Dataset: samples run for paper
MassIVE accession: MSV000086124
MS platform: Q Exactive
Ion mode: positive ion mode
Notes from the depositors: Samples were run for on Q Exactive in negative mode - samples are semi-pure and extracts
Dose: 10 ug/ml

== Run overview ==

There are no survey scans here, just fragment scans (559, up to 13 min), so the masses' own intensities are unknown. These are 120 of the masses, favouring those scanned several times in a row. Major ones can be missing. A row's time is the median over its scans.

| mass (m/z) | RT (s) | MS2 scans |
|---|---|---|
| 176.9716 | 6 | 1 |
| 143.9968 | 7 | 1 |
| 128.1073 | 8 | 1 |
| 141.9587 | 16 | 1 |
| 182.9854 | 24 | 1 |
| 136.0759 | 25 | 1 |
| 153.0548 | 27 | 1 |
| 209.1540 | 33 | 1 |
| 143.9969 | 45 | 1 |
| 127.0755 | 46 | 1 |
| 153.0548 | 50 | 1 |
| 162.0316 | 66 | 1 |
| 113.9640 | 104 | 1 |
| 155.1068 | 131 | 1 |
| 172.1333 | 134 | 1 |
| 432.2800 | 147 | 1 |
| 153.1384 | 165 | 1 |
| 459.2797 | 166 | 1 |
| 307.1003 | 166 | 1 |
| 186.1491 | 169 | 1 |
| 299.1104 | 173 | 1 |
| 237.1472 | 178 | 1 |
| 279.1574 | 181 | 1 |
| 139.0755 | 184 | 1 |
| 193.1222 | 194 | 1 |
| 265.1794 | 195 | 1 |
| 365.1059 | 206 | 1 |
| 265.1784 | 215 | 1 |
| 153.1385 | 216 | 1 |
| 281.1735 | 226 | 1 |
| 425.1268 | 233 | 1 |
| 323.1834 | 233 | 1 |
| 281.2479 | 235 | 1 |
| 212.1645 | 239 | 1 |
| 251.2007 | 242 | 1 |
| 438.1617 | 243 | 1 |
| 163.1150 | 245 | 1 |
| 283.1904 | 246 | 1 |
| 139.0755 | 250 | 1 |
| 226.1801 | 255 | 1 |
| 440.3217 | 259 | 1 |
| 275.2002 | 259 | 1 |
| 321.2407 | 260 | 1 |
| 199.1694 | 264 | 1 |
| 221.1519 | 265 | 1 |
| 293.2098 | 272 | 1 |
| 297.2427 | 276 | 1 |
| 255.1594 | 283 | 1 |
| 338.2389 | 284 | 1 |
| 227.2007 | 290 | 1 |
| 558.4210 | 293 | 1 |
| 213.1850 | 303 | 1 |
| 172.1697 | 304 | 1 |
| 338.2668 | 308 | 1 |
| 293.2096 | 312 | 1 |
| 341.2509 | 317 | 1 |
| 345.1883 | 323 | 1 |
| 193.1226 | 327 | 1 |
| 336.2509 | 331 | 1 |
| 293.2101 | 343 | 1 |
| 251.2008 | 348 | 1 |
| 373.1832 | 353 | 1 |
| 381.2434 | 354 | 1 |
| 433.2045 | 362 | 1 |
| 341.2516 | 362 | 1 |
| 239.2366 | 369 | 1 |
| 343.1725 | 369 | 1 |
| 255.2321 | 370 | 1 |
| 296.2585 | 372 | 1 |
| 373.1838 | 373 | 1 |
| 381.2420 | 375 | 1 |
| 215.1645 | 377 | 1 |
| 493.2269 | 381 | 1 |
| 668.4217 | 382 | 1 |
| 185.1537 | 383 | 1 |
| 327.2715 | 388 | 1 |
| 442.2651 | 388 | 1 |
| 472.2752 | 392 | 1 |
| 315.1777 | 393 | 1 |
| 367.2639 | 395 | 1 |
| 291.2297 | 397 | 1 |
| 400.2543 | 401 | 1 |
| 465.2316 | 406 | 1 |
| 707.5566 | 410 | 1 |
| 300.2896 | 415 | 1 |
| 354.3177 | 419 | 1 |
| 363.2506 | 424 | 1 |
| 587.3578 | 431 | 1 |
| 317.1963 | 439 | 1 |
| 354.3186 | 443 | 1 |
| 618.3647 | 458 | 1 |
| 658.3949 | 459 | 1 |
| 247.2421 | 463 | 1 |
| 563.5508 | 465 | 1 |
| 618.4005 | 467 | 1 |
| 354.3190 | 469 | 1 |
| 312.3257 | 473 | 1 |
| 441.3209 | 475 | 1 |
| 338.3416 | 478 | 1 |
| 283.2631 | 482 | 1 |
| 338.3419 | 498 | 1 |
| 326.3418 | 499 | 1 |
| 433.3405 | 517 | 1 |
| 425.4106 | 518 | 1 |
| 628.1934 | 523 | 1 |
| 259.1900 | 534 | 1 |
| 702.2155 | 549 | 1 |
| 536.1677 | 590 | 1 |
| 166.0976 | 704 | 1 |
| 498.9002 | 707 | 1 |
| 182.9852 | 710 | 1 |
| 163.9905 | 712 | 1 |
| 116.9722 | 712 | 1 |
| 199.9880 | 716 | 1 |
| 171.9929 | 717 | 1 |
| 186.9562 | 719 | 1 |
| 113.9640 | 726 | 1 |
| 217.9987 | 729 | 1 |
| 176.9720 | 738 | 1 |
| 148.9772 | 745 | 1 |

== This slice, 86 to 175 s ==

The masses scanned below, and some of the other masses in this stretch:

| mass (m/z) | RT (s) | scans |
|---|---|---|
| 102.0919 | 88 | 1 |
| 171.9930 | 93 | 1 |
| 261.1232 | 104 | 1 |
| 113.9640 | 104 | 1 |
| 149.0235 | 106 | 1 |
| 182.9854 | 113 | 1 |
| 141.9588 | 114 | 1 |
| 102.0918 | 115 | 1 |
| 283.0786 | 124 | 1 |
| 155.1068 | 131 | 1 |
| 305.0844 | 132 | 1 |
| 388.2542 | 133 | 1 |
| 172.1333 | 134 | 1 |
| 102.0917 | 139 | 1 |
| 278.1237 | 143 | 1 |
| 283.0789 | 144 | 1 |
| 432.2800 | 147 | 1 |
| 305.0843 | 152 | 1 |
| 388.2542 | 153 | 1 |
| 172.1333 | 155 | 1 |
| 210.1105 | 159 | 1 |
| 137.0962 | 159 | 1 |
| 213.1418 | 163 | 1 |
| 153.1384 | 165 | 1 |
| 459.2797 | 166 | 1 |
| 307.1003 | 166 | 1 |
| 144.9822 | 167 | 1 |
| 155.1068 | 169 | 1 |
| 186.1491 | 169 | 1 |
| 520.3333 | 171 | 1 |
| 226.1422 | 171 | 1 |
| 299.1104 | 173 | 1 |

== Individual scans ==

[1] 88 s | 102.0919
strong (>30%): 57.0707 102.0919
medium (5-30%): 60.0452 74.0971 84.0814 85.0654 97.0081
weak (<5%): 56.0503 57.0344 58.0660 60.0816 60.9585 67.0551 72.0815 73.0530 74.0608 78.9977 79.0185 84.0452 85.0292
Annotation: Composition C5H12NO+; not identified further.
Peak formulas, by exact mass: 56.0503 C3H6N+ (C2H6O lost); 57.0344 C3H5O+ (C2H7N lost); 57.0707 C4H9+ (CH3NO lost); 58.0660 C3H8N+ (C2H4O lost); 60.0452 C2H6NO+ (C3H6 lost); 60.0816 C3H10N+ (C2H2O lost); 67.0551 C5H7+ (H2O + NH3 lost); 72.0815 C4H10N+ (CH2O lost); 74.0608 C3H8NO+ (C2H4 lost); 74.0971 C4H12N+ (CO lost); 84.0814 C5H10N+ (H2O lost); 85.0654 C5H9O+ (NH3 lost); 102.0919 precursor

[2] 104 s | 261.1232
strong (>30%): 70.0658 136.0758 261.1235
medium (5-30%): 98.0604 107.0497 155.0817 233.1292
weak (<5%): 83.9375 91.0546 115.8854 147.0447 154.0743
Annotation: cyclo(tyrosyl-prolyl), C14H16N2O3, [M+H]+, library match (level 2). SMILES O=C1C(Cc2ccc(O)cc2)N=C(O)C2CCCN12. (Organic acids and derivatives / Carboxylic acids and derivatives).
Peak formulas, by exact mass: 70.0658 C4H8N+ pyrrolinium (proline/pyrrolidine immonium); 98.0604 C5H8NO+; 107.0497 C7H7O+ hydroxybenzyl; 136.0758 C8H10NO+ tyrosine immonium; 147.0447 C9H7O2+; 155.0817 C7H11N2O2+; 233.1292 C13H17N2O2+ (CO lost); 261.1235 precursor

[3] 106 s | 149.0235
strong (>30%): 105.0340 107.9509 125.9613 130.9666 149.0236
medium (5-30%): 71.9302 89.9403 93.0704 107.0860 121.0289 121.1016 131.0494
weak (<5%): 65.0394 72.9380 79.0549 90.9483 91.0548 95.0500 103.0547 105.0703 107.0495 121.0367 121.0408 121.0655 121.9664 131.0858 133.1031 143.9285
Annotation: Likely inorganic or metal-containing ion.

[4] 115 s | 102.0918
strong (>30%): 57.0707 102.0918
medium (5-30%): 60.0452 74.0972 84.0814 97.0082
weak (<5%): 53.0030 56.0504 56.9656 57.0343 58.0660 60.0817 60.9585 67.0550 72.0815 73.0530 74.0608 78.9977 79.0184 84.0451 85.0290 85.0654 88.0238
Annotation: Composition C5H12NO+; not identified further.
Peak formulas, by exact mass: 57.0343 C3H5O+ (C2H7N lost); 57.0707 C4H9+ (CH3NO lost); 58.0660 C3H8N+ (C2H4O lost); 60.0452 C2H6NO+ (C3H6 lost); 74.0608 C3H8NO+ (C2H4 lost); 74.0972 C4H12N+ (CO lost); 84.0814 C5H10N+ (H2O lost); 85.0654 C5H9O+ (NH3 lost); 102.0918 precursor

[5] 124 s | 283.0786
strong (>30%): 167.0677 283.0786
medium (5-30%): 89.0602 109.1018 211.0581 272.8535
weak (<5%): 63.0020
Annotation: Ion formula probably C11H16NaO7+.
Peak formulas, by exact mass: 89.0602 C4H9O2+; 109.1018 C8H13+; 167.0677 C7H12NaO3+; 211.0581 C8H12NaO5+ (C3H4O2 lost); 283.0786 precursor

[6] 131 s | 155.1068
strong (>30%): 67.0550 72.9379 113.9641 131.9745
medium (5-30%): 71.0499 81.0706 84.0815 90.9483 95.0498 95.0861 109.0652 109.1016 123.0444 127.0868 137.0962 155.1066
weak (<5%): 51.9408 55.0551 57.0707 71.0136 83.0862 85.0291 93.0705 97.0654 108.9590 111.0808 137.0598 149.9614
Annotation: C9H15O2+; most likely C9H14O2 as [M+H]+. No structure assigned. Much of the strong signal is not assigned to this ion.

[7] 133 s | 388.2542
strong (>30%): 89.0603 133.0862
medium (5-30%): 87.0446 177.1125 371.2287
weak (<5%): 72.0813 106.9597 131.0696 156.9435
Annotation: [M+NH4]+ of C16H34O9, probably Octaethylene glycol, OCCOCCOCCOCCOCCOCCOCCOCCO. Likely class: Organooxygen compounds.
Possible structures for C16H34O9 [M+NH4]+ (probability): Octaethylene glycol, OCCOCCOCCOCCOCCOCCOCCOCCO 0.90; something else 0.10
Peak formulas, by exact mass: 87.0446 C4H7O2+; 89.0603 C4H9O2+; 133.0862 C6H13O3+; 177.1125 C8H17O4+; 371.2287 C16H35O9+ (NH3 lost)

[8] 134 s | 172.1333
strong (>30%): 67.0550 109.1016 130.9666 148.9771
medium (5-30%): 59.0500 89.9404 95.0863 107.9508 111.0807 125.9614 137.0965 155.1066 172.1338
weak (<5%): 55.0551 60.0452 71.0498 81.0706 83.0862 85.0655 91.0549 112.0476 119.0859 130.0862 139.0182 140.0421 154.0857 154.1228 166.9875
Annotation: Comes out with scan 6, and together they fit one molecule, C9H14O2, as [M+H]+ there and [M+NH4]+ here. The ion is then C9H18NO2+.
Peak formulas, by exact mass: 59.0500 C3H7O+; 67.0550 C5H7+; 81.0706 C6H9+ (C3H9NO2 lost); 83.0862 C6H11+ (C3H7NO2 lost); 95.0863 C7H11+ (C2H7NO2 lost); 109.1016 C8H13+ (CH5NO2 lost); 111.0807 C7H11O+ (C2H7NO lost); 119.0859 C9H11+ (2 H2O + NH3 lost); 137.0965 C9H13O+ (H2O + NH3 lost); 155.1066 C9H15O2+ (NH3 lost); 172.1338 precursor

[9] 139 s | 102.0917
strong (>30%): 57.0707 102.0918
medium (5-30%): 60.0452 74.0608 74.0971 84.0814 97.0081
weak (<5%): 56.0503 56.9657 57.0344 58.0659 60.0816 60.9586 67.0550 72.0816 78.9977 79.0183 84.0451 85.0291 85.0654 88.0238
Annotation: Composition C5H12NO+; not identified further.
Peak formulas, by exact mass: 56.0503 C3H6N+ (C2H6O lost); 57.0707 C4H9+ (CH3NO lost); 58.0659 C3H8N+ (C2H4O lost); 60.0452 C2H6NO+ (C3H6 lost); 60.0816 C3H10N+ (C2H2O lost); 67.0550 C5H7+ (H2O + NH3 lost); 72.0816 C4H10N+ (CH2O lost); 74.0608 C3H8NO+ (C2H4 lost); 74.0971 C4H12N+ (CO lost); 84.0814 C5H10N+ (H2O lost); 85.0654 C5H9O+ (NH3 lost); 102.0918 precursor

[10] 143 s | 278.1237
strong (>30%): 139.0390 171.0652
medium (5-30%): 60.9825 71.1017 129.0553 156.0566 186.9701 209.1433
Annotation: Ion formula probably C11H20NO7+. This ion alone may not settle the call.
Peak formulas, by exact mass: 129.0553 C6H9O3+; 139.0390 C7H7O3+; 171.0652 C8H11O4+

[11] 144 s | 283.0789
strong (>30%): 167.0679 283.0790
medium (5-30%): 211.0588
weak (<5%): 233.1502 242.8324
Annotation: Ion formula probably C11H16NaO7+.
Peak formulas, by exact mass: 167.0679 C7H12NaO3+; 211.0588 C8H12NaO5+ (C3H4O2 lost); 283.0790 precursor

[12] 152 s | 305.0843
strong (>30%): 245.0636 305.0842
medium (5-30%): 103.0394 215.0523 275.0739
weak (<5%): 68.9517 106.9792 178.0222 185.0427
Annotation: Ion formula probably C10H18NaO9+.
Peak formulas, by exact mass: 103.0394 C4H7O3+; 185.0427 C6H10NaO5+; 245.0636 C8H14NaO7+ (C2H4O2 lost); 275.0739 C9H16NaO8+ (CH2O lost); 305.0842 precursor

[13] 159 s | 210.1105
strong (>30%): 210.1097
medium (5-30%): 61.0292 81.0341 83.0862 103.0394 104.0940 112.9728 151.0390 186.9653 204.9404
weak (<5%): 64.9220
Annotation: Low-mass fragments fit 103.0394 C4H7O3+, 83.0862 C6H11+, 61.0292 C2H5O2+.

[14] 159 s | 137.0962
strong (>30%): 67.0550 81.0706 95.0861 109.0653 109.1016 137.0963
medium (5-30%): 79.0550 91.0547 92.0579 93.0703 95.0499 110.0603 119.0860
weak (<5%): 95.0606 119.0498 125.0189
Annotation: Composition C9H13O+; not identified further.
Peak formulas, by exact mass: 67.0550 C5H7+ (C4H6O lost); 79.0550 C6H7+ (C3H6O lost); 81.0706 C6H9+ (C3H4O lost); 91.0547 C7H7+ (C2H6O lost); 93.0703 C7H9+ (C2H4O lost); 95.0499 C6H7O+ (C3H6 lost); 95.0861 C7H11+ (C2H2O lost); 109.0653 C7H9O+ (C2H4 lost); 109.1016 C8H13+ (CO lost); 119.0860 C9H11+ (H2O lost); 137.0963 precursor

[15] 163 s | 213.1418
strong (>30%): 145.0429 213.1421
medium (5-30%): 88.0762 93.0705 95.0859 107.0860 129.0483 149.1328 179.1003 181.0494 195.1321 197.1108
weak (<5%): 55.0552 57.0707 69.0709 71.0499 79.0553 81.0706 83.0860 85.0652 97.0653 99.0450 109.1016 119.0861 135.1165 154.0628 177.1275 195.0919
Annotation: Precursor loses H2O to 195.1321. Low-mass fragments fit 149.1328 C11H17+, 109.1016 C8H13+, 107.0860 C8H11+, 95.0859 C7H11+, 93.0705 C7H9+, 83.0860 C6H11+, 81.0706 C6H9+.

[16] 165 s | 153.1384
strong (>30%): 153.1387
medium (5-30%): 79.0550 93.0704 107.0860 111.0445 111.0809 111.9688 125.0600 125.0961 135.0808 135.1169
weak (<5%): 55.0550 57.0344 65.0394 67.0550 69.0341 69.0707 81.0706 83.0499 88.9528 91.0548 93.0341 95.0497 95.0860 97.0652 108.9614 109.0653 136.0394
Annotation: Low-mass fragments fit 107.0860 C8H11+, 95.0860 C7H11+, 93.0704 C7H9+, 81.0706 C6H9+, 79.0550 C6H7+, 69.0707 C5H9+, 67.0550 C5H7+, 65.0394 C5H5+, 55.0550 C4H7+.

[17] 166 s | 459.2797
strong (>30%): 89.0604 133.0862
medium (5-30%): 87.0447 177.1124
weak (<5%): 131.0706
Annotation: C20H42O11, seen as [M+H]+; assigned to decaethylene glycol, OCCOCCOCCOCCOCCOCCOCCOCCOCCOCCO. Likely class: Organooxygen compounds.
Possible structures for C20H42O11 [M+H]+ (probability): decaethylene glycol, OCCOCCOCCOCCOCCOCCOCCOCCOCCOCCO 0.92; something else 0.08
Peak formulas, by exact mass: 87.0447 C4H7O2+; 89.0604 C4H9O2+; 133.0862 C6H13O3+; 177.1124 C8H17O4+

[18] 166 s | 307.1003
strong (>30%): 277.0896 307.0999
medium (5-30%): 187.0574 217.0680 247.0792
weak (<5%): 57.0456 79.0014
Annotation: C10H20NaO9+; most likely C10H20O9 as [M+Na]+. No structure assigned.
Peak formulas, by exact mass: 247.0792 C8H16NaO7+ (C2H4O2 lost); 277.0896 C9H18NaO8+ (CH2O lost); 307.0999 precursor

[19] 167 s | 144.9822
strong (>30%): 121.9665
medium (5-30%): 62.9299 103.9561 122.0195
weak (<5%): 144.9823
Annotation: Likely inorganic or metal-containing ion.

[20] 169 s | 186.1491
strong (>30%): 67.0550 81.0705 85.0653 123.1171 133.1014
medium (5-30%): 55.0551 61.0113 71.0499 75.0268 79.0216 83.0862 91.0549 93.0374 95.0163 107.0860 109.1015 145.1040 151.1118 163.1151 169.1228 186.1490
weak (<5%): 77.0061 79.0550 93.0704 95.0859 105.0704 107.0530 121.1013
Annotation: Composition C10H20NO2+; not identified further.
Peak formulas, by exact mass: 55.0551 C4H7+; 67.0550 C5H7+; 71.0499 C4H7O+; 81.0705 C6H9+; 83.0862 C6H11+; 85.0653 C5H9O+; 91.0549 C7H7+; 93.0704 C7H9+; 105.0704 C8H9+; 107.0860 C8H11+; 109.1015 C8H13+ (C2H7NO2 lost); 123.1171 C9H15+ (CH5NO2 lost); 133.1014 C10H13+ (2 H2O + NH3 lost); 151.1118 C10H15O+ (H2O + NH3 lost); 169.1228 C10H17O2+ (NH3 lost); 186.1490 precursor

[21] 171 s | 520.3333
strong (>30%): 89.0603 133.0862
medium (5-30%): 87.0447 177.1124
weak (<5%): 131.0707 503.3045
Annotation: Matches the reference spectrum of undecaethylene glycol. Formula C22H46O12, ion [M+NH4]+, structure C(COCCOCCOCCOCCOCCOCCOCCOCCO)OCCOCCO. Compound class: Organic oxygen compounds / Organooxygen compounds.
Peak formulas, by exact mass: 87.0447 C4H7O2+; 89.0603 C4H9O2+; 131.0707 C6H11O3+; 133.0862 C6H13O3+; 177.1124 C8H17O4+

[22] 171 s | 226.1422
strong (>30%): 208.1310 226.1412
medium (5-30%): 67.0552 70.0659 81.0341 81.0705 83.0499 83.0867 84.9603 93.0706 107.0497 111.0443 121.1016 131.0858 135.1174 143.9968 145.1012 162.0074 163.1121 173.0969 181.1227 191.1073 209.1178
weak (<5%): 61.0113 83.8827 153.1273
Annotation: Ranked ion formulas (unconfirmed): C10H21NNaO3+ 0.12. Low-mass fragments fit 163.1121 C11H15O+, 121.1016 C9H13+, 111.0443 C6H7O2+, 70.0659 C4H8N+.

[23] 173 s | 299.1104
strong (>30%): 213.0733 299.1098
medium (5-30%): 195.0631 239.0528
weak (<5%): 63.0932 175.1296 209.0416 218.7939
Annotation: Ion formula probably C12H20NaO7+.
Peak formulas, by exact mass: 195.0631 C8H12NaO4+; 213.0733 C8H14NaO5+ (C4H6O2 lost); 239.0528 C9H12NaO6+ (C3H8O lost); 299.1098 precursor

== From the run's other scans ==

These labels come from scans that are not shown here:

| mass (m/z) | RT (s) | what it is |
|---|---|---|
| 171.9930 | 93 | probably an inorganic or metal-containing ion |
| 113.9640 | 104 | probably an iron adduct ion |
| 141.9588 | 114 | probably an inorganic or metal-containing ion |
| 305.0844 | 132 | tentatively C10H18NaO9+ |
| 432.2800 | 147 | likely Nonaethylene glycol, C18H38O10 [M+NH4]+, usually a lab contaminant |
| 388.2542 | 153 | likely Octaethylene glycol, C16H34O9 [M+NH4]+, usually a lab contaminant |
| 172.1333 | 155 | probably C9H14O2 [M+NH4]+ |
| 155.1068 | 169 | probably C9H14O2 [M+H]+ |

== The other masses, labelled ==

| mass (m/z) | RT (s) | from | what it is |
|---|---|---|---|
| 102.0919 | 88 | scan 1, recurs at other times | C5H12NO+ (perhaps background, or a peak's tail) |
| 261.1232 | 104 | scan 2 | putatively cyclo(tyrosyl-prolyl), C14H16N2O3 [M+H]+ |
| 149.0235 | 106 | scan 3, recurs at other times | probably an inorganic or metal-containing ion (perhaps background, or a peak's tail) |
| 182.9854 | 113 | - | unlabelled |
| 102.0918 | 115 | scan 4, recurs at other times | C5H12NO+ (perhaps background, or a peak's tail) |
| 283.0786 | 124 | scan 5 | tentatively C11H16NaO7+ |
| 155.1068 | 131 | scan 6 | probably C9H14O2 [M+H]+ (the spectrum may be mixed) |
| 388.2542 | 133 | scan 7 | likely Octaethylene glycol, C16H34O9 [M+NH4]+, usually a lab contaminant |
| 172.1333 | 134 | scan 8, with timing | probably [M+NH4]+ of the molecule that gives 155.1068 (C9H14O2) |
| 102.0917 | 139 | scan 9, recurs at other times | C5H12NO+ (perhaps background, or a peak's tail) |
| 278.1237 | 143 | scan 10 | tentatively C11H20NO7+ |
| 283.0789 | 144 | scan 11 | tentatively C11H16NaO7+ |
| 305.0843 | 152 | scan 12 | tentatively C10H18NaO9+ |
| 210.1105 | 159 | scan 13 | unlabelled |
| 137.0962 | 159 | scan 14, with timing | probably [M+H-H2O]+ of the molecule that gives 172.1333 (C9H14O2) |
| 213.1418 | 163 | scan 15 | unlabelled |
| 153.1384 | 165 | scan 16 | unlabelled |
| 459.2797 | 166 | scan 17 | decaethylene glycol, C20H42O11 [M+H]+, usually a lab contaminant |
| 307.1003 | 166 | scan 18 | probably C10H20O9 [M+Na]+ |
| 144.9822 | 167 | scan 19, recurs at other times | probably an inorganic or metal-containing ion (perhaps background, or a peak's tail) |
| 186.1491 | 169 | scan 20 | C10H20NO2+ |
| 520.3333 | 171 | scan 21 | putatively undecaethylene glycol, C22H46O12 [M+NH4]+, usually a lab contaminant |
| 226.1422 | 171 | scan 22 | unlabelled |
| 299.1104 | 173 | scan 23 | tentatively C12H20NaO7+ |

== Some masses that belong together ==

- At 131 s, 2 masses probably come from one molecule, C9H14O2: 155.1068 [M+H]+ and 172.1333 [M+NH4]+.
- At 155 s, 2 masses probably come from one molecule, C9H14O2: 172.1333 [M+NH4]+ and 137.0962 [M+H-H2O]+.